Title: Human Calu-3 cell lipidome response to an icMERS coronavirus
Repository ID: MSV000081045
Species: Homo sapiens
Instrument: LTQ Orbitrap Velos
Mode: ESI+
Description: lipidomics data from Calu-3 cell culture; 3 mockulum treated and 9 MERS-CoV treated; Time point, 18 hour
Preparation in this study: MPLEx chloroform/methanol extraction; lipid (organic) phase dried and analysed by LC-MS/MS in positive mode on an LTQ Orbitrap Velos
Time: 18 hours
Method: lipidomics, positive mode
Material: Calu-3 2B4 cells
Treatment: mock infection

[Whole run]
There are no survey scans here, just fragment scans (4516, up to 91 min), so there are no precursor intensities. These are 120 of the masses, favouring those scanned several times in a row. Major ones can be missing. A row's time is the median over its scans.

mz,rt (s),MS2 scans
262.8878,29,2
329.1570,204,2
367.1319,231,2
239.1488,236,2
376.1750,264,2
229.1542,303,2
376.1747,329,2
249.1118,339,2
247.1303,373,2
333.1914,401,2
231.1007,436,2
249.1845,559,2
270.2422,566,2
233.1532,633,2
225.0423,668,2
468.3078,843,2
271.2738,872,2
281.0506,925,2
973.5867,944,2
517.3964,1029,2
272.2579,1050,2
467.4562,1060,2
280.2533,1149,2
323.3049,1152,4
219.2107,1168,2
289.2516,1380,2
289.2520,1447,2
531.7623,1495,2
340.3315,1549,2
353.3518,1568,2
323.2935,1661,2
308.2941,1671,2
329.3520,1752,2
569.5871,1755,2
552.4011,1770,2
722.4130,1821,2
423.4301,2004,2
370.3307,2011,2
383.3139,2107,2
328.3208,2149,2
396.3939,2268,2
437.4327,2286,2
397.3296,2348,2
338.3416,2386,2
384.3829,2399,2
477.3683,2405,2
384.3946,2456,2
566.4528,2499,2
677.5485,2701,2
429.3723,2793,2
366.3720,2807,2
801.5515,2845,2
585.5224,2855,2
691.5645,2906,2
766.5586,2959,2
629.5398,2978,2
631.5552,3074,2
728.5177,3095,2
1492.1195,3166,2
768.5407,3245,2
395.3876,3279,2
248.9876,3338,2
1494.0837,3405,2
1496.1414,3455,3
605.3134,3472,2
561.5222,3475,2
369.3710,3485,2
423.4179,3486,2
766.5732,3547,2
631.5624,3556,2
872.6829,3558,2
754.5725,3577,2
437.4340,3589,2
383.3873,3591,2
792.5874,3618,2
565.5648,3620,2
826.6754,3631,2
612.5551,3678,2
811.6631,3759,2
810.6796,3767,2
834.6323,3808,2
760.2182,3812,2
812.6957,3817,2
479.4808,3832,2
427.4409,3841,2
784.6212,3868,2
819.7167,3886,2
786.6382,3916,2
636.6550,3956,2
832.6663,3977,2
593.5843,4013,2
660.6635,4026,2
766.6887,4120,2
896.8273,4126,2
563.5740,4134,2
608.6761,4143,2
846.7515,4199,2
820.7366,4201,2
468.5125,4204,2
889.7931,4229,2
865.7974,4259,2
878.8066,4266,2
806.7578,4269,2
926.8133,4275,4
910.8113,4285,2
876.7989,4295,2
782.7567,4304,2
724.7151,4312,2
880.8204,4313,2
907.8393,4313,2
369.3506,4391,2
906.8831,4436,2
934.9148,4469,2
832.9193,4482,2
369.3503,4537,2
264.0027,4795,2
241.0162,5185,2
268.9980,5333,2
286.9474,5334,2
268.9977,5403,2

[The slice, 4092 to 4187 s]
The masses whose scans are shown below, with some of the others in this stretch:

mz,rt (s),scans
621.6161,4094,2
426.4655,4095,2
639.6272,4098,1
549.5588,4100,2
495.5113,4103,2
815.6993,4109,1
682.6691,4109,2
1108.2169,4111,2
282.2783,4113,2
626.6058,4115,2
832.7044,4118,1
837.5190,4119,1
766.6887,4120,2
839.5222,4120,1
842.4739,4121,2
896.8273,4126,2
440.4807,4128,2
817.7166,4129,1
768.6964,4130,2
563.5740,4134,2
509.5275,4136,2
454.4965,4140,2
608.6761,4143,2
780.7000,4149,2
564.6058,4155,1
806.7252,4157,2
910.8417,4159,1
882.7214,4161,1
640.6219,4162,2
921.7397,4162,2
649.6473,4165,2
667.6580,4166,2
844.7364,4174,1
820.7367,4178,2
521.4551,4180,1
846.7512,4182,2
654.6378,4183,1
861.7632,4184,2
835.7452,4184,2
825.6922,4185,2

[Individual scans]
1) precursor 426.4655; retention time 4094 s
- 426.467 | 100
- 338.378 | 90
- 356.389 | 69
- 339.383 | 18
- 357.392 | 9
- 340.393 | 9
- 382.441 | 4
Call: Ion formula C28H60NO+; adduct and structure open. Estimated probability 0.98. Likely class: Organonitrogen compounds.
Peak assignments: m/z 338.378 C23H48N+ | m/z 340.393 C23H50N+ | m/z 356.389 C23H50NO+ | m/z 382.441 C26H56N+ | m/z 426.467 C28H60NO+ (precursor)

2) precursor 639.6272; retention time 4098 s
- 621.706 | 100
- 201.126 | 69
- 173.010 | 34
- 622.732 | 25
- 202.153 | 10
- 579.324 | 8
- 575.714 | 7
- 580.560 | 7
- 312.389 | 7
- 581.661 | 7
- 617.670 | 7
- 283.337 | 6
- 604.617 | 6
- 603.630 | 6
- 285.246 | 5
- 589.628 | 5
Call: Best ion formula, uncertain: C41H83O4+. Another ion of the same compound would help confirm this.

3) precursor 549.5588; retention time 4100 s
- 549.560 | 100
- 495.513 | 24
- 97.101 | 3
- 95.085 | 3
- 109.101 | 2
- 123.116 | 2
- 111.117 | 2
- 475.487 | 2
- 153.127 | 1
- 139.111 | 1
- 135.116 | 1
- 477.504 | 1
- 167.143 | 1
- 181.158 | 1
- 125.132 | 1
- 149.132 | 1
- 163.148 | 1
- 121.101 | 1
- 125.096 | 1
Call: Best ion formula, uncertain: C37H73O2+. Estimated probability 0.78.
Peak assignments: m/z 95.085 C7H11+ | m/z 97.101 C7H13+ | m/z 109.101 C8H13+ | m/z 111.117 C8H15+ | m/z 123.116 C9H15+ | m/z 135.116 C10H15+ | m/z 139.111 C9H15O+ | m/z 153.127 C10H17O+ | m/z 475.487 C33H63O+ | m/z 495.513 C33H67O2+ | m/z 549.560 C37H73O2+ (precursor)

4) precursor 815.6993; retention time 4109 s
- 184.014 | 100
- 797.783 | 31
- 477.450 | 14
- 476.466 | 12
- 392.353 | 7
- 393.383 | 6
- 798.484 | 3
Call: Best ion formula, uncertain: C47H96N2O6P+. This scan alone may not settle the call.

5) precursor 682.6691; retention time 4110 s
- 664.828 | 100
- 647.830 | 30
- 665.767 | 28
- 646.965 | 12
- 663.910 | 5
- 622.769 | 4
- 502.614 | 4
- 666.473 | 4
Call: Best ion formula, uncertain: C43H88NO4+. This scan alone may not settle the call.

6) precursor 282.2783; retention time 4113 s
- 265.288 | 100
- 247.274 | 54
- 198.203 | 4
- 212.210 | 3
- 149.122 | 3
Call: Best ion formula, uncertain: C18H36NO+. Much of the strong signal is not assigned to this ion.

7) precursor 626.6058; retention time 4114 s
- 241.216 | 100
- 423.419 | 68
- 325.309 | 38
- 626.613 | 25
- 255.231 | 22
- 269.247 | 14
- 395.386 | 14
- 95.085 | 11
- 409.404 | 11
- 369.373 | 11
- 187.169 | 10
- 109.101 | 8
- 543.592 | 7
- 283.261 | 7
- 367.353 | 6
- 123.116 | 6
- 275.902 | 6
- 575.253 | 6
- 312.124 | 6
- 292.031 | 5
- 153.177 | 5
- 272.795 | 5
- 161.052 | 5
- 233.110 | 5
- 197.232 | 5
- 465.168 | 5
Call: C39H80NO4+; most likely C39H76O4 as [M+NH4]+. No structure assigned. Estimated probability 0.92. Likely class: Fatty Acyls.
Peak assignments: m/z 95.085 C7H11+ | m/z 109.101 C8H13+ | m/z 123.116 C9H15+ | m/z 187.169 C11H23O2+ | m/z 241.216 C15H29O2+ | m/z 255.231 C16H31O2+ | m/z 269.247 C17H33O2+ | m/z 325.309 C21H41O2+ | m/z 369.373 C24H49O2+ | m/z 395.386 C26H51O2+ | m/z 409.404 C27H53O2+ | m/z 423.419 C28H55O2+ | m/z 626.613 C39H80NO4+ (precursor)

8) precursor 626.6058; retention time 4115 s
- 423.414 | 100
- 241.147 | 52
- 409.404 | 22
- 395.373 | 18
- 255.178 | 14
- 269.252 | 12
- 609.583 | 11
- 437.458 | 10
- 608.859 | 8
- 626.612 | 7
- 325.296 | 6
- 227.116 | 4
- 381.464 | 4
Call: Ion formula C39H80NO4+; adduct and structure open. This scan alone may not settle the call. Much of the strong signal is not assigned to this ion.

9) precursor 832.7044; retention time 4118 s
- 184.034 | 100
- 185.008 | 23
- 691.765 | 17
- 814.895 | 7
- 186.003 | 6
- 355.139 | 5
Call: Best ion formula, uncertain: C48H97NO7P+. What was isolated is the M+2 isotope of that ion.

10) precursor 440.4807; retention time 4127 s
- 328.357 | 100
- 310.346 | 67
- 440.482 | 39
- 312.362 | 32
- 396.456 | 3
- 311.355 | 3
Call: Ion formula C29H62NO+; adduct and structure open. Estimated probability 1.00.
Peak assignments: m/z 310.346 C21H44N+ | m/z 312.362 C21H46N+ | m/z 328.357 C21H46NO+ | m/z 440.482 C29H62NO+ (precursor)

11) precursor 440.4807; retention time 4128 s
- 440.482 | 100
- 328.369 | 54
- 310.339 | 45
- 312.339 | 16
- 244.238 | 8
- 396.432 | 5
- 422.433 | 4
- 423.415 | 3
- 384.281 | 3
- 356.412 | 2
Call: Ion formula C29H62NO+; adduct and structure open. This scan alone may not settle the call.

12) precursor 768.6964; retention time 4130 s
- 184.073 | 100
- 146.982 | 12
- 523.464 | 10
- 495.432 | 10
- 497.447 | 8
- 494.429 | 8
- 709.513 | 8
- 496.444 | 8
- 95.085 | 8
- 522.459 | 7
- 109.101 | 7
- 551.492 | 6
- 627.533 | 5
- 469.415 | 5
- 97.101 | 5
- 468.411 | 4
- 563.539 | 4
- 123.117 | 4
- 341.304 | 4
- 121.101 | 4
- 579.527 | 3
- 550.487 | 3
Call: Small ions: 109.101 C8H13+, 95.085 C7H11+. No confident formula. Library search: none.

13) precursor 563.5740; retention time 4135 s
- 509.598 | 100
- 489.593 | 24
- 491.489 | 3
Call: Likely inorganic or metal-containing ion. This scan alone may not settle the call. Estimated probability 0.78.

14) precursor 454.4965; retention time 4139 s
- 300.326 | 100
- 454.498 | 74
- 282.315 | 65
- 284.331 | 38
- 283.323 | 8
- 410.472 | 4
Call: C30H64NO+; most likely C30H64NO as [M]+. No structure assigned. Estimated probability 0.78.
Peak assignments: m/z 282.315 C19H40N+ | m/z 284.331 C19H42N+ | m/z 300.326 C19H42NO+ | m/z 454.498 C30H64NO+ (precursor)

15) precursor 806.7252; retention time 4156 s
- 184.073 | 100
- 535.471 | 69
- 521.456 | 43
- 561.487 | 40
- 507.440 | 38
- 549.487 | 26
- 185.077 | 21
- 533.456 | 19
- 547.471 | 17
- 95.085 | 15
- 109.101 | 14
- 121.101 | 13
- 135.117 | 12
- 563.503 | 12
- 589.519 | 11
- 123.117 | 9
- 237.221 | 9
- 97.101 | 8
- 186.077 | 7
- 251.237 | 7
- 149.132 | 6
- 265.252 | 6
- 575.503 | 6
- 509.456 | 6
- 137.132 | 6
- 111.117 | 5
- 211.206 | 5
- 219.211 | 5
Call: Lipid: TG 47:2 (C50H92O6, [M+NH4]+).
Peak assignments: m/z 95.085 C7H11+ | m/z 97.101 C7H13+ | m/z 109.101 C8H13+ | m/z 111.117 C8H15+ | m/z 121.101 C9H13+ | m/z 123.117 C9H15+ | m/z 135.117 C10H15+ | m/z 137.132 C10H17+ | m/z 149.132 C11H17+ | m/z 211.206 C14H27O+ | m/z 219.211 C16H27+ | m/z 237.221 C16H29O+ | m/z 251.237 C17H31O+ | m/z 265.252 C18H33O+ | m/z 507.440 C32H59O4+ | m/z 509.456 C32H61O4+ | m/z 521.456 C33H61O4+ | m/z 533.456 C34H61O4+ | m/z 535.471 C34H63O4+ | m/z 547.471 C35H63O4+ | m/z 549.487 C35H65O4+ | m/z 561.487 C36H65O4+ | m/z 563.503 C36H67O4+ | m/z 575.503 C37H67O4+ | m/z 589.519 C38H69O4+

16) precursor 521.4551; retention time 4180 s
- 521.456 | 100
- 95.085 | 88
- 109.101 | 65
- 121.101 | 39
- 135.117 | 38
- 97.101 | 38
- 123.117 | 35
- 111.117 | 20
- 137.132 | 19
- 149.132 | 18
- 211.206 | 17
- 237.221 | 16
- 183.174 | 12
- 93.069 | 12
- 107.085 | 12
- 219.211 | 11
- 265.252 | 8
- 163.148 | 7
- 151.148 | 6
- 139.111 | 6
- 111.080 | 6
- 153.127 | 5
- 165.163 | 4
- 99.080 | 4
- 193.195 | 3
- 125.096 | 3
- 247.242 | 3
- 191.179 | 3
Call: Ion formula C33H61O4+; adduct and structure open. Estimated probability 1.00. Likely class: Glycerolipids.
Peak assignments: m/z 93.069 C7H9+ | m/z 95.085 C7H11+ | m/z 97.101 C7H13+ | m/z 99.080 C6H11O+ | m/z 107.085 C8H11+ | m/z 109.101 C8H13+ | m/z 111.080 C7H11O+ | m/z 111.117 C8H15+ | m/z 121.101 C9H13+ | m/z 123.117 C9H15+ | m/z 135.117 C10H15+ | m/z 137.132 C10H17+ | m/z 139.111 C9H15O+ | m/z 149.132 C11H17+ | m/z 151.148 C11H19+ | m/z 153.127 C10H17O+ | m/z 163.148 C12H19+ | m/z 165.163 C12H21+ | m/z 183.174 C12H23O+ | m/z 211.206 C14H27O+ | m/z 219.211 C16H27+ | m/z 237.221 C16H29O+ | m/z 265.252 C18H33O+ | m/z 521.456 C33H61O4+ (precursor)

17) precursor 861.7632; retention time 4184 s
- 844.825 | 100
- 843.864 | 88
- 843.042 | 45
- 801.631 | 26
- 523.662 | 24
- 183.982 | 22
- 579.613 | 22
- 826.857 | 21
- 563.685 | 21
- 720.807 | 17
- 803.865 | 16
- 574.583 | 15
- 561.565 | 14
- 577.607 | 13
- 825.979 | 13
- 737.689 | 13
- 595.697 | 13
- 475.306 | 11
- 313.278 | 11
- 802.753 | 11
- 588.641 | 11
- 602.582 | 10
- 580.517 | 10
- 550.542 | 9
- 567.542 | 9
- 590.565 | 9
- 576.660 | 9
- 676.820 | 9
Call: Best ion formula, uncertain: C53H101N2O6+. Another ion of the same compound would help confirm this.

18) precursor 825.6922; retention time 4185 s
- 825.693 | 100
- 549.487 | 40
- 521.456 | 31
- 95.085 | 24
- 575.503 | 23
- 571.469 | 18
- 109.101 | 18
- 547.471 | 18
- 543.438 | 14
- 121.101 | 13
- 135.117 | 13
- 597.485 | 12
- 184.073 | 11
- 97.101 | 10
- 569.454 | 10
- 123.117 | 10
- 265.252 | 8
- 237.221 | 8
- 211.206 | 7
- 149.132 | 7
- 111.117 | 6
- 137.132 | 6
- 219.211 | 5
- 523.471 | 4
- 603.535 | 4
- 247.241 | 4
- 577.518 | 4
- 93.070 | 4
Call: C51H94NaO6+; most likely C51H94O6 as [M+Na]+. No structure assigned. Estimated probability 0.89. Likely class: Glycerolipids.
Peak assignments: m/z 93.070 C7H9+ | m/z 95.085 C7H11+ | m/z 97.101 C7H13+ | m/z 109.101 C8H13+ | m/z 111.117 C8H15+ | m/z 121.101 C9H13+ | m/z 123.117 C9H15+ | m/z 135.117 C10H15+ | m/z 137.132 C10H17+ | m/z 149.132 C11H17+ | m/z 211.206 C14H27O+ | m/z 219.211 C16H27+ | m/z 237.221 C16H29O+ | m/z 247.241 C18H31+ | m/z 265.252 C18H33O+ | m/z 569.454 C35H62NaO4+ | m/z 575.503 C37H67O4+ | m/z 597.485 C37H66NaO4+ | m/z 603.535 C39H71O4+ | m/z 825.693 C51H94NaO6+ (precursor)

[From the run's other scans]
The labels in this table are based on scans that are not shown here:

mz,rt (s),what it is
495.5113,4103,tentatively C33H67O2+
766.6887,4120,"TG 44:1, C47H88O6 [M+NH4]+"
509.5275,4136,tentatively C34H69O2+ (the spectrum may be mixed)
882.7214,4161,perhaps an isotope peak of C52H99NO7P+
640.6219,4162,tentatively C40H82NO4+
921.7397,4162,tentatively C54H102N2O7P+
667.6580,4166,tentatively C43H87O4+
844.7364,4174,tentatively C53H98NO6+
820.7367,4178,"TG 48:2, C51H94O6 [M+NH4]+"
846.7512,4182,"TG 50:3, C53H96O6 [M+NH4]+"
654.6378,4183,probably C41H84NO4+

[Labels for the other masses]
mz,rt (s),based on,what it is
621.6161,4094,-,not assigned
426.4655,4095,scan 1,C28H60NO+
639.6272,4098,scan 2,tentatively C41H83O4+
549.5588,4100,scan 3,tentatively C37H73O2+
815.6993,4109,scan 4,tentatively C47H96N2O6P+
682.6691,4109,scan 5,tentatively C43H88NO4+
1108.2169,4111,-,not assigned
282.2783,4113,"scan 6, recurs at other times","tentatively C18H36NO+ (the spectrum may be mixed) (perhaps background, or a peak's tail)"
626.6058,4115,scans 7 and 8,probably C39H76O4 [M+NH4]+
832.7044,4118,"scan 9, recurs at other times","perhaps an isotope peak of C48H97NO7P+ (perhaps background, or a peak's tail)"
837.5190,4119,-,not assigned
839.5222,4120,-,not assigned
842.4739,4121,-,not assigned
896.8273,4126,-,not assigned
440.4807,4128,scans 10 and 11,C29H62NO+
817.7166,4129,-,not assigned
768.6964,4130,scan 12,not assigned
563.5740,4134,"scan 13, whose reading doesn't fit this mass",not assigned
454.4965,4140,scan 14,probably C30H64NO [M]+
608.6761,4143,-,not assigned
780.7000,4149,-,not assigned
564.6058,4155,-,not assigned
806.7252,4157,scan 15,"TG 47:2, C50H92O6 [M+NH4]+"
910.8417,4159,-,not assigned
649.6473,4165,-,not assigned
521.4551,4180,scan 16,C33H61O4+
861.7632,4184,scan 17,tentatively C53H101N2O6+
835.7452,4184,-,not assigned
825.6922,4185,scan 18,probably C51H94O6 [M+Na]+